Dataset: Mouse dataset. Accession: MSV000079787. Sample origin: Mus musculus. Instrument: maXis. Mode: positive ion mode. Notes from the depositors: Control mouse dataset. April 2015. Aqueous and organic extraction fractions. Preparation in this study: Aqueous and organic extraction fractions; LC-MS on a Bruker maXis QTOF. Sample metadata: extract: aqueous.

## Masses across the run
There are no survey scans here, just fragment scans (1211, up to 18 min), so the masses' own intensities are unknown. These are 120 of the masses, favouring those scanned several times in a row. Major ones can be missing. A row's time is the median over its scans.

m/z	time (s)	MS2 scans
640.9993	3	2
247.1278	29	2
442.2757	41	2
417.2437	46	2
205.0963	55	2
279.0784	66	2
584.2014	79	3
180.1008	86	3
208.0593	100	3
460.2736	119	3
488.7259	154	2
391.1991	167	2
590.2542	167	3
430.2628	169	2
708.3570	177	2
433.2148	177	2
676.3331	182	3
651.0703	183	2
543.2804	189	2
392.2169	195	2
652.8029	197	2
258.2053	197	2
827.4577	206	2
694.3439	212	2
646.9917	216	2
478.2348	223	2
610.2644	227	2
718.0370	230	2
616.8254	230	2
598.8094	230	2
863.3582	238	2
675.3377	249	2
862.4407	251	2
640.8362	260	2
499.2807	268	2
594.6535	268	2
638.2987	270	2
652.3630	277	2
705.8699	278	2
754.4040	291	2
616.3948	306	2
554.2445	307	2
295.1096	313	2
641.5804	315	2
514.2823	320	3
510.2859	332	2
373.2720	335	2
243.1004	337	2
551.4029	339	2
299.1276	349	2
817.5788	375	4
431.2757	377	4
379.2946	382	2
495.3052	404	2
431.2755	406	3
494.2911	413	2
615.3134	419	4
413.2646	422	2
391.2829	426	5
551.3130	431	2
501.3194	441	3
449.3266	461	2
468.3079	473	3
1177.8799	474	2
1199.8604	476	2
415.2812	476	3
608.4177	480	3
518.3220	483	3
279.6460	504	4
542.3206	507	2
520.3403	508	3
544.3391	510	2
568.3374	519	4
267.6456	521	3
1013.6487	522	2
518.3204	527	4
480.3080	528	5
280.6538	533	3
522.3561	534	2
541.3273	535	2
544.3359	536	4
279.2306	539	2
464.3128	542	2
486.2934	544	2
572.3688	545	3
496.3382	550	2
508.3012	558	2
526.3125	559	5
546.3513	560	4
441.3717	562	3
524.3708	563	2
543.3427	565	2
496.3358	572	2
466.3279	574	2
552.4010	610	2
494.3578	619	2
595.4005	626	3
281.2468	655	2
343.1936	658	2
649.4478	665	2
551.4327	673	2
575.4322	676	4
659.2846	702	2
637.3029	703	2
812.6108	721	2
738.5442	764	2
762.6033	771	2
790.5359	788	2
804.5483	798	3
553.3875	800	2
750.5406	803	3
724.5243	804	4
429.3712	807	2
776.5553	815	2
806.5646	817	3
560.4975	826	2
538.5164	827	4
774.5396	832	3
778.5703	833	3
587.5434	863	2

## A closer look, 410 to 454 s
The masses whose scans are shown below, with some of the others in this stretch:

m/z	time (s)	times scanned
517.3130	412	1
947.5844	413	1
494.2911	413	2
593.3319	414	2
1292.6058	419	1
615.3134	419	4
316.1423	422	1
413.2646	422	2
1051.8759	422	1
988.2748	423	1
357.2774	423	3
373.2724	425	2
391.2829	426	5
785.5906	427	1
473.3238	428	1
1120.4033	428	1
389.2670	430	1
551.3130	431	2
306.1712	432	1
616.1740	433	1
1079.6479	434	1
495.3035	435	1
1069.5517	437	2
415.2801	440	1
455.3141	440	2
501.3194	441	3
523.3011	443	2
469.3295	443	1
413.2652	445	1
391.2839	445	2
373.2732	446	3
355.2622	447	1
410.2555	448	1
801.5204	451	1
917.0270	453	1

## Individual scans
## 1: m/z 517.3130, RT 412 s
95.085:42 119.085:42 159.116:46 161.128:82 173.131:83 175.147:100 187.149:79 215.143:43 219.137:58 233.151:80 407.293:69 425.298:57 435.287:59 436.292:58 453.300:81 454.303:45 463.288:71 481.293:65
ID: Ion C30H45O7+, likely [M+H]+ of C30H44O7; structure open.
Annotated peaks:
m/z 481.293 C30H41O5+ (loss of 2 H2O)
m/z 454.303 C29H42O4+•
m/z 453.300 C29H41O4+ (loss of CH2O2 + H2O)
m/z 435.287 C29H39O3+
m/z 407.293 C28H39O2+
m/z 219.137 C14H19O2+
m/z 215.143 C15H19O+
m/z 187.149 C14H19+
m/z 175.147 C13H19+
m/z 173.131 C13H17+
m/z 159.116 C12H15+
m/z 119.085 C9H11+
m/z 95.085 C7H11+

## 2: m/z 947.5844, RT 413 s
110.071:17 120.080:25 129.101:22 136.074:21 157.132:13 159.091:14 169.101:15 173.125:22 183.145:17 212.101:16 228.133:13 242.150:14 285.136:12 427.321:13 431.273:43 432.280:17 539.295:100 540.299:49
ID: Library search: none. No formula scored well. Fragments with one fitting formula: 169.101 C13H13+, 159.091 C10H11N2+, 120.080 C8H10N+. Often a marker: 120.080 (phenylalanine immonium); isomers are possible.

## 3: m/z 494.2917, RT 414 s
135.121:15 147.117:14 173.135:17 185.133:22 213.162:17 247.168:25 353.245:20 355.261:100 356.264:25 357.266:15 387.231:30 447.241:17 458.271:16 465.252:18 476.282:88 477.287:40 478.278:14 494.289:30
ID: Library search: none. Tentative formulas, best first: C27H44NO5S+, score 0.88. Assuming C27H44NO5S+: fragment formulas: 476.282 C27H42NO4S+, 458.271 C27H40NO3S+, 387.231 C24H35O2S+, 355.261 C24H35O2+, 353.245 C24H33O2+, 247.168 C16H23O2+, 213.162 C16H21+, 185.133 C14H17+, 173.135 C10H21S+, 147.117 C11H15+. Precursor loses H2O to 476.282, 2 H2O to 458.271.

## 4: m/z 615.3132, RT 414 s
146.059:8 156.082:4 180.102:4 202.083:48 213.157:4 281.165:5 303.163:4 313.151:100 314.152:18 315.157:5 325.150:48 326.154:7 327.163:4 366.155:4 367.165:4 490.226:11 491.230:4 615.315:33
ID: Likely Urobilinogen, CCC1=C(C)C(Cc2[nH]c(Cc3[nH]c(CC4NC(=O)C(C)=C4CC)c(C)c3CCC(=O)O)c(CCC(=O)O)c2C)NC1=O (C33H44N4O6, [M+Na]+). Likely class: Tetrapyrroles and derivatives.
Annotated peaks:
m/z 615.315 C33H44N4NaO6+ (precursor)
m/z 281.165 C18H21N2O+
m/z 180.102 C10H14NO2+
Candidates for C33H44N4O6 [M+Na]+, with the chance of each:
0.70 Urobilinogen, CCC1=C(C)C(Cc2[nH]c(Cc3[nH]c(CC4NC(=O)C(C)=C4CC)c(C)c3CCC(=O)O)c(CCC(=O)O)c2C)NC1=O
0.08 CCC1=C(C)C(Cc2[nH]c(Cc3[nH]c(CC4NC(=O)C(CC)=C4C)c(C)c3CCC(=O)O)c(CCC(=O)O)c2C)NC1=O
0.22 not listed

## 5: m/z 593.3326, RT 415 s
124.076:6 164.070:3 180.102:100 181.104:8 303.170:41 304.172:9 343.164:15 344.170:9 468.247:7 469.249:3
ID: Tentatively Urobilinogen, CCC1=C(C)C(Cc2[nH]c(Cc3[nH]c(CC4NC(=O)C(C)=C4CC)c(C)c3CCC(=O)O)c(CCC(=O)O)c2C)NC1=O (C33H44N4O6, [M+H]+).
Annotated peaks:
m/z 468.247 C26H34N3O5+
m/z 343.164 C19H23N2O4+
m/z 303.170 C17H23N2O3+
m/z 180.102 C10H14NO2+
m/z 124.076 C7H10NO+
Candidates for C33H44N4O6 [M+H]+, with the chance of each:
0.69 Urobilinogen, CCC1=C(C)C(Cc2[nH]c(Cc3[nH]c(CC4NC(=O)C(C)=C4CC)c(C)c3CCC(=O)O)c(CCC(=O)O)c2C)NC1=O
0.06 CCC1=C(C)C(Cc2[nH]c(Cc3[nH]c(CC4NC(=O)C(CC)=C4C)c(C)c3CCC(=O)O)c(CCC(=O)O)c2C)NC1=O
0.25 not listed

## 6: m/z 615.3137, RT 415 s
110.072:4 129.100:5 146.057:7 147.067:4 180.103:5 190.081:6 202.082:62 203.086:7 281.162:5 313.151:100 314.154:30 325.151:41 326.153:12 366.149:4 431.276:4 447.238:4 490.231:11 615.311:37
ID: Likely Urobilinogen, CCC1=C(C)C(Cc2[nH]c(Cc3[nH]c(CC4NC(=O)C(C)=C4CC)c(C)c3CCC(=O)O)c(CCC(=O)O)c2C)NC1=O (C33H44N4O6, [M+Na]+). Likely class: Tetrapyrroles and derivatives.
Annotated peaks:
m/z 190.081 C6H12N3O4+
m/z 147.067 C7H7N4+
m/z 146.057 C7H9NNaO+
Candidates for C33H44N4O6 [M+Na]+, with the chance of each:
0.70 Urobilinogen, CCC1=C(C)C(Cc2[nH]c(Cc3[nH]c(CC4NC(=O)C(C)=C4CC)c(C)c3CCC(=O)O)c(CCC(=O)O)c2C)NC1=O
0.08 CCC1=C(C)C(Cc2[nH]c(Cc3[nH]c(CC4NC(=O)C(CC)=C4C)c(C)c3CCC(=O)O)c(CCC(=O)O)c2C)NC1=O
0.22 not listed

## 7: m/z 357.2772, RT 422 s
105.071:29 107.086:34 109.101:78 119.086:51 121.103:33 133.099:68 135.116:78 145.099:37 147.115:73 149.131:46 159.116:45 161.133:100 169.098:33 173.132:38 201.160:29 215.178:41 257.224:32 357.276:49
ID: The ion is C24H37O2+.
Annotated peaks:
m/z 357.276 C24H37O2+ (precursor)
m/z 257.224 C19H29+
m/z 215.178 C16H23+
m/z 173.132 C13H17+
m/z 161.133 C12H17+
m/z 159.116 C12H15+
m/z 149.131 C11H17+
m/z 135.116 C10H15+
m/z 119.086 C9H11+
m/z 109.101 C8H13+
m/z 107.086 C8H11+

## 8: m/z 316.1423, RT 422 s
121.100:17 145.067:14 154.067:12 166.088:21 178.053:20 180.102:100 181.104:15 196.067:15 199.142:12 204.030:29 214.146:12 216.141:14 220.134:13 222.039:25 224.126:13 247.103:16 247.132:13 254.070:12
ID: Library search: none. No formula scored well. Fragments with one fitting formula: 121.100 C9H13+.

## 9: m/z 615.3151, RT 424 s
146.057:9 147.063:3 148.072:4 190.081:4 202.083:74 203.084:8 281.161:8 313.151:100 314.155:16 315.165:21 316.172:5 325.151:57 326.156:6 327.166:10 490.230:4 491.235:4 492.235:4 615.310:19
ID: Likely Urobilinogen, CCC1=C(C)C(Cc2[nH]c(Cc3[nH]c(CC4NC(=O)C(C)=C4CC)c(C)c3CCC(=O)O)c(CCC(=O)O)c2C)NC1=O (C33H44N4O6, [M+Na]+).
Annotated peaks:
m/z 615.310 C33H44N4NaO6+ (precursor)
m/z 202.083 C10H13NNaO2+
Candidates for C33H44N4O6 [M+Na]+, with the chance of each:
0.71 Urobilinogen, CCC1=C(C)C(Cc2[nH]c(Cc3[nH]c(CC4NC(=O)C(C)=C4CC)c(C)c3CCC(=O)O)c(CCC(=O)O)c2C)NC1=O
0.08 CCC1=C(C)C(Cc2[nH]c(Cc3[nH]c(CC4NC(=O)C(CC)=C4C)c(C)c3CCC(=O)O)c(CCC(=O)O)c2C)NC1=O
0.21 not listed

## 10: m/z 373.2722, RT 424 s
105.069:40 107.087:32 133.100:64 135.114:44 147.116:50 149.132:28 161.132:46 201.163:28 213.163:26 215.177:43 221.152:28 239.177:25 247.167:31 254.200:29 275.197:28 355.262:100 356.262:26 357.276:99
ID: The ion is C24H37O3+. Likely class: Steroids and steroid derivatives.
Annotated peaks:
m/z 355.262 C24H35O2+ (loss of H2O)
m/z 247.167 C16H23O2+
m/z 221.152 C14H21O2+
m/z 213.163 C16H21+
m/z 201.163 C15H21+
m/z 161.132 C12H17+
m/z 149.132 C11H17+
m/z 147.116 C11H15+
m/z 133.100 C10H13+
m/z 105.069 C8H9+

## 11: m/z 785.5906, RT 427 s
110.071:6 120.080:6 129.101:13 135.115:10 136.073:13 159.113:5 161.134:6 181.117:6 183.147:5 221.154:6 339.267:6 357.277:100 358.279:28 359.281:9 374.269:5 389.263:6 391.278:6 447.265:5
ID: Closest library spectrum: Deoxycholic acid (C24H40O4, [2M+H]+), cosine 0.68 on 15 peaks; too weak to name it. No formula scored well. Fragments with one fitting formula: 120.080 C8H10N+.

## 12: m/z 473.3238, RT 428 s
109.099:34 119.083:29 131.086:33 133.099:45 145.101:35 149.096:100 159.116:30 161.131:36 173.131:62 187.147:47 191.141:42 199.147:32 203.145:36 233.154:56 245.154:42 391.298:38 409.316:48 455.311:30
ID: Ion C29H45O5+, likely [M+H]+ of C29H44O5; structure open.
Annotated peaks:
m/z 455.311 C29H43O4+ (loss of H2O)
m/z 391.298 C28H39O+
m/z 245.154 C16H21O2+
m/z 233.154 C15H21O2+
m/z 199.147 C15H19+
m/z 191.141 C13H19O+
m/z 187.147 C14H19+
m/z 173.131 C13H17+
m/z 159.116 C12H15+
m/z 149.096 C10H13O+
m/z 145.101 C11H13+
m/z 131.086 C10H11+
Candidates for C29H44O5 [M+H]+, with the chance of each:
0.05 CC1C(=O)C(O)CC2(C)C1CCC1(C)C2CC=C2C3C(C(=O)O)(CCC(C)C3(C)O)CCC21C
0.04 CC1C(=O)C(O)CC2(C)C1CCC1(C)C2CC=C2C3C(O)C(C)(C)CCC3(C(=O)O)CCC21C
0.04 CC1C=C2C3=CCC4C5(C)CC(O)C(O)C(C)(CO)C5CCC4(C)C3(C)CCC2(C(=O)O)CC1
0.03 CC1CCC2(C(=O)O)CCC3(C)C(=CCC4C5(C)C(O)C(=O)C(C)(C)C5CCC43C)C2C1(C)O
0.84 not listed

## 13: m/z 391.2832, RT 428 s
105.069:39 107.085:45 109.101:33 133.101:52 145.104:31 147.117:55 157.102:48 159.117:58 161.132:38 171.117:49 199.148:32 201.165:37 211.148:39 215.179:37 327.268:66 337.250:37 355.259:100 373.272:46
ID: The ion is C24H39O4+.
Annotated peaks:
m/z 373.272 C24H37O3+ (loss of H2O)
m/z 337.250 C24H33O+ (loss of 3 H2O)
m/z 327.268 C23H35O+ (loss of CH2O2 + H2O)
m/z 215.179 C16H23+
m/z 211.148 C16H19+
m/z 199.148 C15H19+
m/z 171.117 C13H15+
m/z 161.132 C12H17+
m/z 159.117 C12H15+
m/z 157.102 C12H13+
m/z 147.117 C11H15+
m/z 133.101 C10H13+
m/z 109.101 C8H13+
m/z 107.085 C8H11+
m/z 105.069 C8H9+
Candidates for C24H38O4 [M+H]+, with the chance of each:
0.09 CC(CCC(=O)O)C1CCC2C3CC(=O)C4CC(O)CCC4(C)C3CCC12C
0.07 3alpha,12beta-Dihydroxy-5beta-chol-9(11)-en-24-oic Acid, CC(CCC(=O)O)C1CCC2C3CCC4CC(O)CCC4(C)C3=CC(O)C12C
0.07 3a,7k-chenodeoxy-cholic-acid, CC(CCC(=O)O)C1CCC2C3C(=O)CC4CC(O)CCC4(C)C3CCC12C
0.77 not listed

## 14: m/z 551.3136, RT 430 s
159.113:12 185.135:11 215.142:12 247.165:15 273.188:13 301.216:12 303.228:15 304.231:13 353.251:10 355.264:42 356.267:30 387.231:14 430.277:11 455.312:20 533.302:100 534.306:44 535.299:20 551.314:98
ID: Tentative composition C29H47N2O6S+.
Annotated peaks:
m/z 551.314 C29H47N2O6S+ (precursor)
m/z 533.302 C29H45N2O5S+ (loss of H2O)
m/z 430.277 C26H40NO2S+
m/z 353.251 C21H37O2S+
m/z 304.231 C16H34NO2S+
m/z 303.228 C15H31N2O4+
m/z 301.216 C20H29O2+
m/z 273.188 C15H29O2S+
m/z 247.165 C11H23N2O4+
m/z 215.142 C15H19O+
m/z 185.135 C11H21S+
m/z 159.113 C7H15N2O2+

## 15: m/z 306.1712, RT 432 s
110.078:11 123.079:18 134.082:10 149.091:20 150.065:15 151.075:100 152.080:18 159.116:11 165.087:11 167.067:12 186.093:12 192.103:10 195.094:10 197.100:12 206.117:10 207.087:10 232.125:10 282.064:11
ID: Tentative composition C17H24NO4+. This scan alone may not settle the call.

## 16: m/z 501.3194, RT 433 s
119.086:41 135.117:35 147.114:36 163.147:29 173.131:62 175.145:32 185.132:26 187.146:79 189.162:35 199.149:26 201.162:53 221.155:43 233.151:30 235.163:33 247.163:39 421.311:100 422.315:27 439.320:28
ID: The ion is C30H45O6+.

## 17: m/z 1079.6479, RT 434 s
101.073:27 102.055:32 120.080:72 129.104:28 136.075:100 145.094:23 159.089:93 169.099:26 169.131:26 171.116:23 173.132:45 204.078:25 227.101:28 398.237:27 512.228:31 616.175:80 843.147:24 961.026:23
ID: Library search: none. No formula scored well. Fragments with one fitting formula: 173.132 C13H17+, 171.116 C13H15+, 120.080 C8H10N+, 102.055 C4H8NO2+. Often a marker: 120.080 (phenylalanine immonium); isomers are possible.

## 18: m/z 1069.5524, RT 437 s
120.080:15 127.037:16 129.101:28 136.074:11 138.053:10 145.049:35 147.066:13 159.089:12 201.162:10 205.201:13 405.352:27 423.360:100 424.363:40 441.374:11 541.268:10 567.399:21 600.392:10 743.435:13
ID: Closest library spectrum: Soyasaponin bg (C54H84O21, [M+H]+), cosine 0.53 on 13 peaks; too weak to name it. No formula scored well. Fragments with one fitting formula: 120.080 C8H10N+.

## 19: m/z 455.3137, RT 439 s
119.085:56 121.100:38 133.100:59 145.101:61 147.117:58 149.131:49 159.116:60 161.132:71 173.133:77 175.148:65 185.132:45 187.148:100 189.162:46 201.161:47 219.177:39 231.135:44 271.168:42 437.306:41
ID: The ion is C29H43O4+.
Annotated peaks:
m/z 437.306 C29H41O3+ (loss of H2O)
m/z 271.168 C18H23O2+
m/z 189.162 C14H21+
m/z 187.148 C14H19+
m/z 185.132 C14H17+
m/z 175.148 C13H19+
m/z 173.133 C13H17+
m/z 161.132 C12H17+
m/z 159.116 C12H15+
m/z 149.131 C11H17+
m/z 147.117 C11H15+
m/z 145.101 C11H13+
m/z 133.100 C10H13+
m/z 121.100 C9H13+
m/z 119.085 C9H11+

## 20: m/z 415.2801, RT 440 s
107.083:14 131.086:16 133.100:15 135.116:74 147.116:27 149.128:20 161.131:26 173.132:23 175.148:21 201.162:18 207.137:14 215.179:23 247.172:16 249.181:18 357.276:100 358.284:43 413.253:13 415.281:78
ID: Level 3: C24H40O4 | [M+Na]+ | ChenoDeoxyCholic acid or isomer | CC(CCC(=O)O)C1CCC2C3C(O)CC4CC(O)CCC4(C)C3CCC12C The spectrum does not separate it from CC(CCC(=O)O)C1CCC2C3CCC4C(O)C(O)CCC4(C)C3CCC12C.
Annotated peaks:
m/z 415.281 C24H40NaO4+ (precursor)
m/z 215.179 C16H23+
m/z 207.137 C13H19O2+
m/z 175.148 C13H19+
m/z 173.132 C13H17+
m/z 161.131 C12H17+
m/z 147.116 C11H15+
m/z 135.116 C10H15+
m/z 133.100 C10H13+

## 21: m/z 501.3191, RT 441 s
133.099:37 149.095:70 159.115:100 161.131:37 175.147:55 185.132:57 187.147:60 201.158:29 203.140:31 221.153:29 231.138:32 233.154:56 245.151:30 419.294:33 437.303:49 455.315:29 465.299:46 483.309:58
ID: The ion is C30H45O6+.
Annotated peaks:
m/z 483.309 C30H43O5+ (loss of H2O)
m/z 465.299 C30H41O4+ (loss of 2 H2O)
m/z 455.315 C29H43O4+ (loss of CH2O2)
m/z 437.303 C29H41O3+ (loss of CH2O2 + H2O)
m/z 419.294 C29H39O2+
m/z 245.151 C16H21O2+
m/z 233.154 C15H21O2+
m/z 231.138 C15H19O2+
m/z 221.153 C14H21O2+
m/z 187.147 C14H19+
m/z 185.132 C14H17+
m/z 175.147 C13H19+
m/z 161.131 C12H17+
m/z 159.115 C12H15+
m/z 149.095 C10H13O+

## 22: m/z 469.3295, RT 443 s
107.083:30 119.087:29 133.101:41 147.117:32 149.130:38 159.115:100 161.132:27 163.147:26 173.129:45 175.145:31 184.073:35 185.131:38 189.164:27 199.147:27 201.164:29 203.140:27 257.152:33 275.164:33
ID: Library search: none. No formula scored well. Fragments with one fitting formula: 161.132 C12H17+, 147.117 C11H15+, 133.101 C10H13+.

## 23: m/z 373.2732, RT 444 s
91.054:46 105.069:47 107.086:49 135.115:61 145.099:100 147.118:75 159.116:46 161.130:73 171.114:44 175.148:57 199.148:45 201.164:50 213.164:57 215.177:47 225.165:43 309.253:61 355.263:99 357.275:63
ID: The ion is C24H37O3+.

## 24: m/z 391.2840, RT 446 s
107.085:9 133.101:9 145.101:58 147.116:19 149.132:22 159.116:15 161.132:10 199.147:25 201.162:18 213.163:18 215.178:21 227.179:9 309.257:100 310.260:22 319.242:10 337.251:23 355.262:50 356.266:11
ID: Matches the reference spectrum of 12-Ketolithocholic acid. Formula C24H38O4, ion [M+H]+, structure CC(CCC(=O)O)C1CCC2C3CCC4CC(O)CCC4(C)C3CC(=O)C12C. Stereochemistry is not determined.
Annotated peaks:
m/z 355.262 C24H35O2+ (loss of 2 H2O)
m/z 337.251 C24H33O+ (loss of 3 H2O)
m/z 319.242 C24H31+
m/z 309.257 C23H33+
m/z 227.179 C17H23+
m/z 215.178 C16H23+
m/z 213.163 C16H21+
m/z 201.162 C15H21+
m/z 199.147 C15H19+
m/z 161.132 C12H17+
m/z 159.116 C12H15+
m/z 149.132 C11H17+
m/z 147.116 C11H15+
m/z 145.101 C11H13+
m/z 133.101 C10H13+
m/z 107.085 C8H11+

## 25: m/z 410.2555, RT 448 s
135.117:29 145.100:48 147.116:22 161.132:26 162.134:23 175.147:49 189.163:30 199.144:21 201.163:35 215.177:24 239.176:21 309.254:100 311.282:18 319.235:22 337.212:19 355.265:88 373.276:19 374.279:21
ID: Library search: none. No formula scored well. Precursor loses HCl to 374.279. Fragments with one fitting formula: 161.132 C12H17+, 147.116 C11H15+, 145.100 C11H13+, 135.117 C10H15+.

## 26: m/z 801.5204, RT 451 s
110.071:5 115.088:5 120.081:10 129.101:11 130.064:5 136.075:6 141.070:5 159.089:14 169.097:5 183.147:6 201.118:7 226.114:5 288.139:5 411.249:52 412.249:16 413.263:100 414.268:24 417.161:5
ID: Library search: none. No formula scored well. Fragments with one fitting formula: 130.064 C9H8N+, 120.081 C8H10N+.

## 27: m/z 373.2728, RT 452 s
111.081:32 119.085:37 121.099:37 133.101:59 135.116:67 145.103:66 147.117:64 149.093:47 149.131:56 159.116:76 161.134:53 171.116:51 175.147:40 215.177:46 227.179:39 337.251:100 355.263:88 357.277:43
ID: Appears at about the same time as scan 24, and the two masses fit one molecule, C24H38O4, as [M+H]+ there and [M+H-H2O]+ here. That would make the ion C24H37O3+.
Annotated peaks:
m/z 355.263 C24H35O2+ (loss of H2O)
m/z 337.251 C24H33O+ (loss of 2 H2O)
m/z 227.179 C17H23+
m/z 175.147 C13H19+
m/z 171.116 C13H15+
m/z 159.116 C12H15+
m/z 149.131 C11H17+
m/z 147.117 C11H15+
m/z 135.116 C10H15+
m/z 133.101 C10H13+
m/z 119.085 C9H11+
m/z 111.081 C7H11O+

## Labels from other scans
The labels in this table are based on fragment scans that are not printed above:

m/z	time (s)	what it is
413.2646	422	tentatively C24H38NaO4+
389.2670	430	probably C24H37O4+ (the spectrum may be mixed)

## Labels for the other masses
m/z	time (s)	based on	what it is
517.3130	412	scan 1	probably C30H44O7 [M+H]+
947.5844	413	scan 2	no label
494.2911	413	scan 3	no label
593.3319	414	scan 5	tentatively Urobilinogen, C33H44N4O6 [M+H]+
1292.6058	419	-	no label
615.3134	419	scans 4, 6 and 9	likely Urobilinogen, C33H44N4O6 [M+Na]+
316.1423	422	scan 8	no label
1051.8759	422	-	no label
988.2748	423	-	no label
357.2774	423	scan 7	C24H37O2+
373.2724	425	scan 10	C24H37O3+
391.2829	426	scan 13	C24H39O4+
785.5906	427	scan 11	no label
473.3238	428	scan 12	probably C29H44O5 [M+H]+
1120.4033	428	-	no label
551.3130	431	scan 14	tentatively C29H47N2O6S+
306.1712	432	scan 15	tentatively C17H24NO4+
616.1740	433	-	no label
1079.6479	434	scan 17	no label
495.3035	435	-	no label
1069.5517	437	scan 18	no label
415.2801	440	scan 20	tentatively ChenoDeoxyCholic acid or an isomer, C24H40O4 [M+Na]+
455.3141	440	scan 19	C29H43O4+
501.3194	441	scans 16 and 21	probably C30H45O6+
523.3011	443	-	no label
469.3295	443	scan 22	no label
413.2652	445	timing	probably [M+Na]+ of the molecule that gives 391.2839 (putatively 12-Ketolithocholic acid)
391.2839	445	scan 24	putatively 12-Ketolithocholic acid, C24H38O4 [M+H]+
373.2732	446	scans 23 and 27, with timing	probably [M+H-H2O]+ of the molecule that gives 391.2839 (putatively 12-Ketolithocholic acid)
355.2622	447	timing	probably [M+H-2H2O]+ of the molecule that gives 391.2839 (putatively 12-Ketolithocholic acid)
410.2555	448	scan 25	no label
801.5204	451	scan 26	no label
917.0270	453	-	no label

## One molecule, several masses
- At 445 s, 4 masses probably come from one molecule, putatively 12-Ketolithocholic acid (C24H38O4): 391.2839 [M+H]+, 413.2652 [M+Na]+, 373.2732 [M+H-H2O]+ and 355.2622 [M+H-2H2O]+.